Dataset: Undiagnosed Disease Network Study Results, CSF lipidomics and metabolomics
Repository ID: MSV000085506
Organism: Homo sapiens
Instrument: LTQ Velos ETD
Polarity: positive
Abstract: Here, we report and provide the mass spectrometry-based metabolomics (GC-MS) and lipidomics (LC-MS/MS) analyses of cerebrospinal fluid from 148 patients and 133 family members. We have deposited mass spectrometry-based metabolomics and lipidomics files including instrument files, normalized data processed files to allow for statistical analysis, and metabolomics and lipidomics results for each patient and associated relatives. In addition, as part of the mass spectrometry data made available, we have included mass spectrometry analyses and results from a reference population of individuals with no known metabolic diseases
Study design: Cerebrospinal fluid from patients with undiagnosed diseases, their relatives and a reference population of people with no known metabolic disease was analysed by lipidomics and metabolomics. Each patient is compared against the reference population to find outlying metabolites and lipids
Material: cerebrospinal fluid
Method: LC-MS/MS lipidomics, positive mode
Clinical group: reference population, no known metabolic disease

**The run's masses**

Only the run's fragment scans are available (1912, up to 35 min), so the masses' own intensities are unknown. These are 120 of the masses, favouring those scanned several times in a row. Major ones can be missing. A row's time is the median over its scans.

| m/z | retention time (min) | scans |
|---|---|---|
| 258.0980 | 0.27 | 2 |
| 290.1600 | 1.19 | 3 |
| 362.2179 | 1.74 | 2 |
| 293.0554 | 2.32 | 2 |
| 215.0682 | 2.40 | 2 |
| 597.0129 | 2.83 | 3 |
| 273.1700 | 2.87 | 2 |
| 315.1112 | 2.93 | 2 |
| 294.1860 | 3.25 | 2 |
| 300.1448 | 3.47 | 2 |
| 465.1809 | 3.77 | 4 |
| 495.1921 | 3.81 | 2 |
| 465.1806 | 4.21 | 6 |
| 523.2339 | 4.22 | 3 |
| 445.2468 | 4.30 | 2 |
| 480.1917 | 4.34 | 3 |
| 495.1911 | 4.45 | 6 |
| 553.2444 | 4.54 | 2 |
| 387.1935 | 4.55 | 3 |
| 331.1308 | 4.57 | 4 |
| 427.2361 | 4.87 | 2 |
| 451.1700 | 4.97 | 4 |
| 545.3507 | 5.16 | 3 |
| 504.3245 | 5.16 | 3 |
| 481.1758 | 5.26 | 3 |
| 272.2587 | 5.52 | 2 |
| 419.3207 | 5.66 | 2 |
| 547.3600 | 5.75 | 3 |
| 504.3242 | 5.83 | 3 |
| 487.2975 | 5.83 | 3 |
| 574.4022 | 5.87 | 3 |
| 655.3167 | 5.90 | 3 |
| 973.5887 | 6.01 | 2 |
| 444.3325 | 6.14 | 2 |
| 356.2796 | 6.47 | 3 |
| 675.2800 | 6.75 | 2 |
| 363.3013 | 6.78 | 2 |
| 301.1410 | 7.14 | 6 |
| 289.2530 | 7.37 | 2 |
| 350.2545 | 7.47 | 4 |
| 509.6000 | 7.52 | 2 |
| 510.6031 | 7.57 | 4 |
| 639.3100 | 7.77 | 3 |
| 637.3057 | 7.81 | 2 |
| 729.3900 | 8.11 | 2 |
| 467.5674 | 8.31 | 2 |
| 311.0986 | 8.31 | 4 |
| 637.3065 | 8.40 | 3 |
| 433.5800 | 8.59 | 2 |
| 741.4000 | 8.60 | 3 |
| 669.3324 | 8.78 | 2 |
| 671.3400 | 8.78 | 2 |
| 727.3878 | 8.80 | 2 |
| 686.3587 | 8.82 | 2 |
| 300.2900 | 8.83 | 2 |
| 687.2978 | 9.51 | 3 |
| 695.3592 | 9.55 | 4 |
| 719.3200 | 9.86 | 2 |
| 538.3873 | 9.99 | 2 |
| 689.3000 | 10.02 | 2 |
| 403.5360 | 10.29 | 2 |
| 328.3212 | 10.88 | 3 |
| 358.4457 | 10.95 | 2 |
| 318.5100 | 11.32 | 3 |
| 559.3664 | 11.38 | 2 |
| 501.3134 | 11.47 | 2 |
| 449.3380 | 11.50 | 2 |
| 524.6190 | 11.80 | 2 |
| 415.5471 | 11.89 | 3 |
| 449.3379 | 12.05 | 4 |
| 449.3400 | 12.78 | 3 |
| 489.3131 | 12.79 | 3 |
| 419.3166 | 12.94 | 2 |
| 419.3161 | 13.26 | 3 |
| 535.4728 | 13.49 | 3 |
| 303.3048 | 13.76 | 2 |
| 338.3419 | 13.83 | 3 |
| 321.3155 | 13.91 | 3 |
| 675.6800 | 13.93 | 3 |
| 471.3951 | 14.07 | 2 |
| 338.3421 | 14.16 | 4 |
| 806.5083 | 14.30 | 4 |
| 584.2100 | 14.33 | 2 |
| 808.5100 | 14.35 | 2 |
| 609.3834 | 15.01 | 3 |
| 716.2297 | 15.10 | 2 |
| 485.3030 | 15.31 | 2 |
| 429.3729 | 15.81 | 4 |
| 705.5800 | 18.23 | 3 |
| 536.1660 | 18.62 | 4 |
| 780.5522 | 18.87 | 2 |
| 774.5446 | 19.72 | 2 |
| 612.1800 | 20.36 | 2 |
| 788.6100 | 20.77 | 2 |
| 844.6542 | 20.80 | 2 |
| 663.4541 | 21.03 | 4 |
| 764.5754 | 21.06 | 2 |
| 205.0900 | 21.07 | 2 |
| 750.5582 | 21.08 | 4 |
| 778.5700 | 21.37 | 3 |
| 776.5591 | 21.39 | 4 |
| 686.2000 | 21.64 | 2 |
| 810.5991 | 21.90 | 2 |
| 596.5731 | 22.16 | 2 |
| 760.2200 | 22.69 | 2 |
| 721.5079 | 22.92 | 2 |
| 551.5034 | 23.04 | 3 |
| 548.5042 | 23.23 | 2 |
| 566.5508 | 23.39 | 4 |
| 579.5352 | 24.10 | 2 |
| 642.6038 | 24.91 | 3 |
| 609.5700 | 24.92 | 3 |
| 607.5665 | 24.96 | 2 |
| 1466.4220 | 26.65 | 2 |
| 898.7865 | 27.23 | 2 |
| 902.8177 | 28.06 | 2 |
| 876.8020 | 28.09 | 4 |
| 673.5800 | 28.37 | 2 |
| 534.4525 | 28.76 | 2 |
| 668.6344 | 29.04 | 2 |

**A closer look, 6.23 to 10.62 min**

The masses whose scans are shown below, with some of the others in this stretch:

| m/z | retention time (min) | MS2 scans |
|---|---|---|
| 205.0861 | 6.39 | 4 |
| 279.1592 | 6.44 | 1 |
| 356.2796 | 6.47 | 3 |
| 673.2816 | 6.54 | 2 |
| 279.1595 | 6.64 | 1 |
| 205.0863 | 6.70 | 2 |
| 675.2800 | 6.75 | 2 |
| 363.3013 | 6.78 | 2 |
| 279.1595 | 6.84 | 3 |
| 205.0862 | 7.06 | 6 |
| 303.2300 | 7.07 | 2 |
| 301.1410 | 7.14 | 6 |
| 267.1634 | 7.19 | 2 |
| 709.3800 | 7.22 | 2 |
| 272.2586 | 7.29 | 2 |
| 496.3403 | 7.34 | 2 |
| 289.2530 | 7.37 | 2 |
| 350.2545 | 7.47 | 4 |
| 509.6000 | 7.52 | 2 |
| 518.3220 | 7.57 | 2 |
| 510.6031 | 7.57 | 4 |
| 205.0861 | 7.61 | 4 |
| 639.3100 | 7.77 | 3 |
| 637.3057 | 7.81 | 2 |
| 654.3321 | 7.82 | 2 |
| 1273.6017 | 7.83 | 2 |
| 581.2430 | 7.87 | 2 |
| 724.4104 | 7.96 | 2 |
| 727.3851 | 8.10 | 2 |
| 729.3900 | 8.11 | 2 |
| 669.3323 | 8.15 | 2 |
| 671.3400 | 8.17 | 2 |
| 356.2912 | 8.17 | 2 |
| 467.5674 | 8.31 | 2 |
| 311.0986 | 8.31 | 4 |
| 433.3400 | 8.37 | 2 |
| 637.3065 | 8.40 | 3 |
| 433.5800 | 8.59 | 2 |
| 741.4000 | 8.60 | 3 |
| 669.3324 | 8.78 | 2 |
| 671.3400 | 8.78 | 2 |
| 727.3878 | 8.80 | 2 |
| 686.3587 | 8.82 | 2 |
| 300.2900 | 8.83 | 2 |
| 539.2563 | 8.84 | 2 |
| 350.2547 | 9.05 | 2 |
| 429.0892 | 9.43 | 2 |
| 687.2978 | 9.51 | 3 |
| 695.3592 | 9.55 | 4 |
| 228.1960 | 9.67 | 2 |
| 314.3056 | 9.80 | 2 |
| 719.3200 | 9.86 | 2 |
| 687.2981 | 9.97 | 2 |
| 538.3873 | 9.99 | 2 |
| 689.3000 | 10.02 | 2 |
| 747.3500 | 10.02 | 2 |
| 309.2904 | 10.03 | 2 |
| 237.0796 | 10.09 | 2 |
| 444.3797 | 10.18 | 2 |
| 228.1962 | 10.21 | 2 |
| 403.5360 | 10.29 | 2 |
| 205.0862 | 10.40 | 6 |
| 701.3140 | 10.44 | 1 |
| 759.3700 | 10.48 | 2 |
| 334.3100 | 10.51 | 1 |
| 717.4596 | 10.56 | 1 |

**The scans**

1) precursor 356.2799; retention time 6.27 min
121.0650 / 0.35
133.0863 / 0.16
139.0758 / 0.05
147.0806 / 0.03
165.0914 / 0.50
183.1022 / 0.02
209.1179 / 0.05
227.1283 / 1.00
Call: Ion formula C20H38NO4+; adduct and structure open. Estimated probability 1.00. Likely class: Benzene and substituted derivatives.
Fragment ions:
  227.1283 = C12H19O4+
  165.0914 = C10H13O2+
  139.0758 = C8H11O2+
  121.0650 = C8H9O+

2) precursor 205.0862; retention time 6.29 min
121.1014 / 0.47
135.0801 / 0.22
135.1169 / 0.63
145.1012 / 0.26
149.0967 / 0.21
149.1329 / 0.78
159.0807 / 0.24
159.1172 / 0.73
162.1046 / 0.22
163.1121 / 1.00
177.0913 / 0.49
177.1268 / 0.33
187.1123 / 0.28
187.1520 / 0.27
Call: Tentative composition C12H13O3+. This scan alone may not settle the call.

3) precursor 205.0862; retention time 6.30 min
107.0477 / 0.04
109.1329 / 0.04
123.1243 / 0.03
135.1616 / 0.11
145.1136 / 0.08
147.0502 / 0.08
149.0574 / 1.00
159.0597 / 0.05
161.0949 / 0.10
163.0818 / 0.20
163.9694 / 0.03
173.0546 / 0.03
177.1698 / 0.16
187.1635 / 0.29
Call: Tentative composition C12H13O3+. This scan alone may not settle the call. Some main peaks are unassigned, so the spectrum may be mixed.

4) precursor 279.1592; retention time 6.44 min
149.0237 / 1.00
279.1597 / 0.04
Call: [M+H]+ of C16H22O4; a weak lead is Dibutyl phthalate, CCCCOC(=O)c1ccccc1C(=O)OCCCC or something close to it. Estimated probability 0.52. Likely class: Benzene and substituted derivatives.
Candidates for C16H22O4 [M+H]+, with the chance of each:
  0.36 Dibutyl phthalate, CCCCOC(=O)c1ccccc1C(=O)OCCCC
  0.06 Octyl hydrogen phthalate, CCCCCCCCOC(=O)c1ccccc1C(=O)O
  0.05 Diisobutyl phthalate, CC(C)COC(=O)c1ccccc1C(=O)OCC(C)C
  0.53 something else
Fragment ions:
  279.1597 = C16H23O4+ (precursor)
  149.0237 = C8H5O3+

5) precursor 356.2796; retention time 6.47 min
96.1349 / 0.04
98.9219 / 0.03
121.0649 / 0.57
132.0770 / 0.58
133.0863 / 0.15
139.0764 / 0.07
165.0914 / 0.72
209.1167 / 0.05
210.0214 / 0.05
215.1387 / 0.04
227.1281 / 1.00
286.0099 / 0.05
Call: [M+NH4]+ of C20H34O4; a weak lead is CC(C)(C)CC(C)(C)c1ccc(OCCOCCOCCO)cc1 or something close to it. Estimated probability 0.52.
Candidates for C20H34O4 [M+NH4]+, with the chance of each:
  0.43 CC(C)(C)CC(C)(C)c1ccc(OCCOCCOCCO)cc1
  0.06 CCCCCC(C)(C)c1ccc(OCCOCCOCCO)cc1
  0.51 something else
Fragment ions:
  227.1281 = C12H19O4+
  165.0914 = C10H13O2+
  139.0764 = C8H11O2+
  121.0649 = C8H9O+

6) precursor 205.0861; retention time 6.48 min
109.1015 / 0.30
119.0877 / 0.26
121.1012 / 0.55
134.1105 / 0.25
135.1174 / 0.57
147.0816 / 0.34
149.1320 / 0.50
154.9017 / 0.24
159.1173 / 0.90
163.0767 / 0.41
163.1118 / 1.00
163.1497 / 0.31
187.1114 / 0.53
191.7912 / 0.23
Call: Tentative composition C12H13O3+. This scan alone may not settle the call.

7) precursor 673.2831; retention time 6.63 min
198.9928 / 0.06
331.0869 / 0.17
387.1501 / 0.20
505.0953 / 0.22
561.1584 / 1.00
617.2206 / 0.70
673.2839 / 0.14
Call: Ranked ion formulas (unconfirmed): C33H46NaO13+, score 0.60. If right, neutral C33H46O13, [M+Na]+. Under C33H46NaO13+: fragment formulas: 617.2206 C29H38NaO13+, 561.1584 C25H30NaO13+, 505.0953 C21H22NaO13+, 387.1501 C14H27O12+, 331.0869 C10H19O12+. Precursor loses C4H8 to 617.2206.

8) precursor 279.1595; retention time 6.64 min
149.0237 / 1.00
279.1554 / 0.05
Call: Likely formula C16H22O4 ([M+H]+, ion C16H23O4+). Estimated probability 0.91. Likely class: Benzene and substituted derivatives.
Candidates for C16H22O4 [M+H]+, with the chance of each:
  0.29 Dibutyl phthalate, CCCCOC(=O)c1ccccc1C(=O)OCCCC
  0.09 Diisobutyl phthalate, CC(C)COC(=O)c1ccccc1C(=O)OCC(C)C
  0.07 Octyl hydrogen phthalate, CCCCCCCCOC(=O)c1ccccc1C(=O)O
  0.03 Butyl isobutyl phthalate, CCCCOC(=O)c1ccccc1C(=O)OCC(C)C
  0.52 something else
Fragment ions:
  149.0237 = C8H5O3+

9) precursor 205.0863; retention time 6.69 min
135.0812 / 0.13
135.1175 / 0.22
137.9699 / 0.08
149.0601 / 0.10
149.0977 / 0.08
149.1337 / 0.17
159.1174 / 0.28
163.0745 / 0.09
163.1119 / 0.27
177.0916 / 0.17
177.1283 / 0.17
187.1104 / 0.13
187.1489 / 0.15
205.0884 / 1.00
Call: Tentative composition C12H13O3+. This scan alone may not settle the call.

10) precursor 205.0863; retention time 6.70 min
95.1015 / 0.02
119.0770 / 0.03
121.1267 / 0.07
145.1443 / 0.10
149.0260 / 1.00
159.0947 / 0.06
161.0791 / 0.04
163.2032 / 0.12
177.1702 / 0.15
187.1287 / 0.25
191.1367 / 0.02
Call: Tentative composition C12H13O3+. This scan alone may not settle the call. Some main peaks are unassigned, so the spectrum may be mixed.

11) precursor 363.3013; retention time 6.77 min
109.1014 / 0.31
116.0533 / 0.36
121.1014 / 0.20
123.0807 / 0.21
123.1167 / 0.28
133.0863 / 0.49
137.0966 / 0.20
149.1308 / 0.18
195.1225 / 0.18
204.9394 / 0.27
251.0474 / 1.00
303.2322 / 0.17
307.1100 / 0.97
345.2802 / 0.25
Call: Tentative composition C22H39N2O2+. Another ion of the same compound would help confirm this.

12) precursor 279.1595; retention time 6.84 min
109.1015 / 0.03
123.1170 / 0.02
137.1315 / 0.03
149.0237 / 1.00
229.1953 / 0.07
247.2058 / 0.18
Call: Likely formula C16H22O4 ([M+H]+, ion C16H23O4+). Estimated probability 0.90.
Candidates for C16H22O4 [M+H]+, with the chance of each:
  0.19 Dibutyl phthalate, CCCCOC(=O)c1ccccc1C(=O)OCCCC
  0.07 Diisobutyl phthalate, CC(C)COC(=O)c1ccccc1C(=O)OCC(C)C
  0.05 Octyl hydrogen phthalate, CCCCCCCCOC(=O)c1ccccc1C(=O)O
  0.69 something else
Fragment ions:
  149.0237 = C8H5O3+

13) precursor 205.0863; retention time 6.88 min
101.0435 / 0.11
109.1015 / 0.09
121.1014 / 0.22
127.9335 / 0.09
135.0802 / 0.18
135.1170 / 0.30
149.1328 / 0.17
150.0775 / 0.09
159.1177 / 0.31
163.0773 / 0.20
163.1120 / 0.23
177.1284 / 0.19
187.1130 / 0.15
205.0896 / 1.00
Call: Tentative composition C12H13O3+. This scan alone may not settle the call.

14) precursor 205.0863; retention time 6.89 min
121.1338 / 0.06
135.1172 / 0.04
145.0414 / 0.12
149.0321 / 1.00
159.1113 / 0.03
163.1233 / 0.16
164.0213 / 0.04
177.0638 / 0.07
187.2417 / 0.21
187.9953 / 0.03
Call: Tentative composition C12H13O3+. This scan alone may not settle the call. Some main peaks are unassigned, so the spectrum may be mixed.

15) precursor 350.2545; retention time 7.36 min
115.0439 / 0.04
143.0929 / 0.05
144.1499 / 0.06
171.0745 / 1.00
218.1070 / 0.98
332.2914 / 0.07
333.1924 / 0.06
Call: Low-mass fragments fit 144.1499 C7H18N3+, 143.0929 C5H11N4O+.

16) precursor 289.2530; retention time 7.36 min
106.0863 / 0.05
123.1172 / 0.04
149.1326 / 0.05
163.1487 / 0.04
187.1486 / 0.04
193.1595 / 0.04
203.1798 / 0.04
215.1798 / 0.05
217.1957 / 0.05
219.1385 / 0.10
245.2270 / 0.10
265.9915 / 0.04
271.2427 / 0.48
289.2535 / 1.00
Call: Ion formula C20H33O+; adduct and structure open. Estimated probability 1.00.
Fragment ions:
  289.2535 = C20H33O+ (precursor)
  271.2427 = C20H31+ (loss of H2O)
  245.2270 = C18H29+ (loss of C2H4O)
  217.1957 = C16H25+ (loss of C4H8O)
  215.1798 = C16H23+ (loss of C4H10O)
  203.1798 = C15H23+ (loss of C5H10O)
  193.1595 = C13H21O+ (loss of C7H12)
  187.1486 = C14H19+
  163.1487 = C12H19+
  149.1326 = C11H17+
  123.1172 = C9H15+

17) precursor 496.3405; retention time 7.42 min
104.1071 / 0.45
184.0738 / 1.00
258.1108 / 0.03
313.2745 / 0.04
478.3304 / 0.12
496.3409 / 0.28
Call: Level 3: LPC 16:0 | C24H50NO7P | [M+H]+.
Fragment ions:
  496.3409 = C24H51NO7P+ (precursor)
  478.3304 = C24H49NO6P+ (loss of H2O)
  313.2745 = C19H37O3+
  184.0738 = C5H15NO4P+
  104.1071 = C5H14NO+

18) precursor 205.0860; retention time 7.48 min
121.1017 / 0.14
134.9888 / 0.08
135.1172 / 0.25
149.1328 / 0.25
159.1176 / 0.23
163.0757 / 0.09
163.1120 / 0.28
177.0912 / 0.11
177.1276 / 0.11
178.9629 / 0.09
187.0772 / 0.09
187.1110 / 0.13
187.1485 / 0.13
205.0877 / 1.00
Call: Tentative composition C12H13O3+. This scan alone may not settle the call.

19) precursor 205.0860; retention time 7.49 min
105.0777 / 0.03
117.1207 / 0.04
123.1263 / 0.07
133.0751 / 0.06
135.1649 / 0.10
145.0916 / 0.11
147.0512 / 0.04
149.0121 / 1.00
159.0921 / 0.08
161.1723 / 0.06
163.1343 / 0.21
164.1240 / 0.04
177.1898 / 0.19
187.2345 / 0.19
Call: Tentative composition C12H13O3+. This scan alone may not settle the call. Some main peaks are unassigned, so the spectrum may be mixed.

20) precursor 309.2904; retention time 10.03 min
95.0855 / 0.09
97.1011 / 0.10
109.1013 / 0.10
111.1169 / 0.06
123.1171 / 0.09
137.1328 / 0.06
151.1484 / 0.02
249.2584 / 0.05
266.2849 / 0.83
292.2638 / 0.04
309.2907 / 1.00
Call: [M+H]+ of C19H36N2O; a weak lead is [(9Z,12Z)-octadeca-9,12-dienyl]urea, CCCCCC=CCC=CCCCCCCCCNC(N)=O or something close to it. Estimated probability 0.52. Likely class: Carboximidic acids and derivatives.
Fragment ions:
  309.2907 = C19H37N2O+ (precursor)
  292.2638 = C19H34NO+ (loss of NH3)
  266.2849 = C18H36N+ (loss of HNCO)
  249.2584 = C18H33+ (loss of CH4N2O)
  137.1328 = C10H17+
  123.1171 = C9H15+
  111.1169 = C8H15+
  109.1013 = C8H13+
  97.1011 = C7H13+
  95.0855 = C7H11+

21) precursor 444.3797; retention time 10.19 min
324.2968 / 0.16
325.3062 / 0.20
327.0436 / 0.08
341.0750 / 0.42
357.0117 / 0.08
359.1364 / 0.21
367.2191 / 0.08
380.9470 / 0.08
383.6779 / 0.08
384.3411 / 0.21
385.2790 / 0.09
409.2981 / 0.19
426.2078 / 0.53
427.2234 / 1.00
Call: Reads as siloxane background ion. This scan alone may not settle the call. Estimated probability 0.93.

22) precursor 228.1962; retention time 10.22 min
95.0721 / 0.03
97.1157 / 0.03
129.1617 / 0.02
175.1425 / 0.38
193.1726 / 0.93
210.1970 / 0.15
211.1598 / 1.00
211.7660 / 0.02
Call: Tentative composition C13H26NO2+. This scan alone may not settle the call. Some main peaks are unassigned, so the spectrum may be mixed.

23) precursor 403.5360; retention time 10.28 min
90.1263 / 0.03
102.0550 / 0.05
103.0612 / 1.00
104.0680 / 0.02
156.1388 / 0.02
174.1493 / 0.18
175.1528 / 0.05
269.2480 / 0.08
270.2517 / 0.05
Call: Low-mass fragments fit 174.1493 C9H20NO2+, 102.0550 C4H8NO2+.

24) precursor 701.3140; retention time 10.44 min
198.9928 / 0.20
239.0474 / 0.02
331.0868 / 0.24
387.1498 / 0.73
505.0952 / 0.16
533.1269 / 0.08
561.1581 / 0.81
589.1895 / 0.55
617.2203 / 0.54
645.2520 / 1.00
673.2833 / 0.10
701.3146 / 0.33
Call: Ranked ion formulas (unconfirmed): C35H50NaO13+, score 0.50. Precursor loses C2H4 to 673.2833, C4H8 to 645.2520.

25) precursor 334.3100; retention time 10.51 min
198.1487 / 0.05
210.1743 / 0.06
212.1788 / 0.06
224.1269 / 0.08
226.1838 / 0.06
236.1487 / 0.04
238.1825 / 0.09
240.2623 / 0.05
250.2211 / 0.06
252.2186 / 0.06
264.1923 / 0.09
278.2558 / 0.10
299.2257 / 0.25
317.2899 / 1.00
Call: Ion formula C22H40NO+; adduct and structure open. This scan alone may not settle the call. Some main peaks are unassigned, so the spectrum may be mixed.

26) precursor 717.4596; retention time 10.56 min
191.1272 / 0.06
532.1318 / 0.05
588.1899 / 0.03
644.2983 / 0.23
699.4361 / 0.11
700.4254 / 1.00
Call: Tentative composition C42H61N4O6+. This scan alone may not settle the call.

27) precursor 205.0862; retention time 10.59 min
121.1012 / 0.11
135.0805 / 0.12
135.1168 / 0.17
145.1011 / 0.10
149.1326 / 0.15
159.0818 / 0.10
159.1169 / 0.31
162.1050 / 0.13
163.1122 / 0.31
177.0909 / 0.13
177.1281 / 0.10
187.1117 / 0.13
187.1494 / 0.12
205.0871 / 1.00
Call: Tentative composition C12H13O3+.

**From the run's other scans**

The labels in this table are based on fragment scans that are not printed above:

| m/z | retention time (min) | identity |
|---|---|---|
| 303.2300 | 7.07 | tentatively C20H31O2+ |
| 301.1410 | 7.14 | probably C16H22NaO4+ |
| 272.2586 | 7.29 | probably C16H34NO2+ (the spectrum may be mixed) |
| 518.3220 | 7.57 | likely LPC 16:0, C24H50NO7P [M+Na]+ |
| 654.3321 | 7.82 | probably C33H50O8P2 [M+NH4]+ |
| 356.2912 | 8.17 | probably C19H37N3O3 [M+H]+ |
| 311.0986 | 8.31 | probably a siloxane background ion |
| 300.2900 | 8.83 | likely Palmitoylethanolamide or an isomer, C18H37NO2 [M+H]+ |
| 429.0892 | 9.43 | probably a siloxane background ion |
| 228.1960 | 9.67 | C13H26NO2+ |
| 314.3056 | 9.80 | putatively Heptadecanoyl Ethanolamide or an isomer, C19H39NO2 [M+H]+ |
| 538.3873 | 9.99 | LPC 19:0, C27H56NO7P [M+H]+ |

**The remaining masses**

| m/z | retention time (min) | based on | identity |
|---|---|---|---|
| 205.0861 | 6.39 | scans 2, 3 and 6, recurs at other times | tentatively C12H13O3+ (perhaps background, or a peak's tail) |
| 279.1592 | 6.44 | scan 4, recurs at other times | tentatively Dibutyl phthalate or an isomer, C16H22O4 [M+H]+, usually a lab contaminant (perhaps background, or a peak's tail) |
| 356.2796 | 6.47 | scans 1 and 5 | tentatively CC(C)(C)CC(C)(C)c1ccc(OCCOCCOCCO)cc1 or an isomer, C20H34O4 [M+NH4]+, usually a lab contaminant |
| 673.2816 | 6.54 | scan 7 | unknown |
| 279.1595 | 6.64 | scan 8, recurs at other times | probably C16H22O4 [M+H]+ (perhaps background, or a peak's tail) |
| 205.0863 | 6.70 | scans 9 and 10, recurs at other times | tentatively C12H13O3+ (perhaps background, or a peak's tail) |
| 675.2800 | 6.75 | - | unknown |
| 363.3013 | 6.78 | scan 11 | tentatively C22H39N2O2+ |
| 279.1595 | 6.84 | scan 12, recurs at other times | probably C16H22O4 [M+H]+ (perhaps background, or a peak's tail) |
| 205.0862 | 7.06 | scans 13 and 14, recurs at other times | tentatively C12H13O3+ (perhaps background, or a peak's tail) |
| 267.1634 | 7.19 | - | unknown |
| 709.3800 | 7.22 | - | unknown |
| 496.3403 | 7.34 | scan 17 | LPC 16:0, C24H50NO7P [M+H]+ |
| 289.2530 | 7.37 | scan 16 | C20H33O+ |
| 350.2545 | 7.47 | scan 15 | unknown |
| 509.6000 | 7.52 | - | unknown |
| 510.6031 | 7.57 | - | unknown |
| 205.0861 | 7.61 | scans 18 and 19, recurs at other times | tentatively C12H13O3+ (perhaps background, or a peak's tail) |
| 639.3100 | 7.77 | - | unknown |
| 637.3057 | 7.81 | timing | probably [M+H]+ of the molecule that gives 654.3321 (C33H50O8P2) |
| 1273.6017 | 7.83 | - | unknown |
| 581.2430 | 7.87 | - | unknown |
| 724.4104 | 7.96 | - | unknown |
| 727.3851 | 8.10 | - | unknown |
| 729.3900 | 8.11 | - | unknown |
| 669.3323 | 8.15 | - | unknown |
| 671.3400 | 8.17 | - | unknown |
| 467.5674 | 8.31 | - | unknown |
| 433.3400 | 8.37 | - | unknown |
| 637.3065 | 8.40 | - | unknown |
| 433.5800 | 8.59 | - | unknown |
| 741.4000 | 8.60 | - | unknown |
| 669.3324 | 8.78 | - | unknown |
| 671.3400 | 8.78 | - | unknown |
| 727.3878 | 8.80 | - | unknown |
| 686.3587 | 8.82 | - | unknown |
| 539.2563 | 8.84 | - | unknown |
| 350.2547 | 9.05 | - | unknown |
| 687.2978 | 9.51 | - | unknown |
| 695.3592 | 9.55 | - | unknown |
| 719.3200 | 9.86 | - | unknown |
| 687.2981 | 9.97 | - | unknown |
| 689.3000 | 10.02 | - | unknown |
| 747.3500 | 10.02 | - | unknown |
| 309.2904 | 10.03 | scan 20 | tentatively [(9Z,12Z)-octadeca-9,12-dienyl]urea or an isomer, C19H36N2O [M+H]+ |
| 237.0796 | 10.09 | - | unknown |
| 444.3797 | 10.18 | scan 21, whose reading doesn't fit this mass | unknown |
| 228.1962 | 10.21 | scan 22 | tentatively C13H26NO2+ (the spectrum may be mixed) |
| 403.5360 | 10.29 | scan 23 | unknown |
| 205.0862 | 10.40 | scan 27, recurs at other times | tentatively C12H13O3+ (perhaps background, or a peak's tail) |
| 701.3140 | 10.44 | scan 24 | unknown |
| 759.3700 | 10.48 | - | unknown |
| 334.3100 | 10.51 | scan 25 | probably C22H40NO+ (the spectrum may be mixed) |
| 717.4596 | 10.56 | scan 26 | tentatively C42H61N4O6+ |

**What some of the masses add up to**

- At 7.82 min, 2 masses probably come from one molecule, C33H50O8P2: 654.3321 [M+NH4]+ and 637.3057 [M+H]+.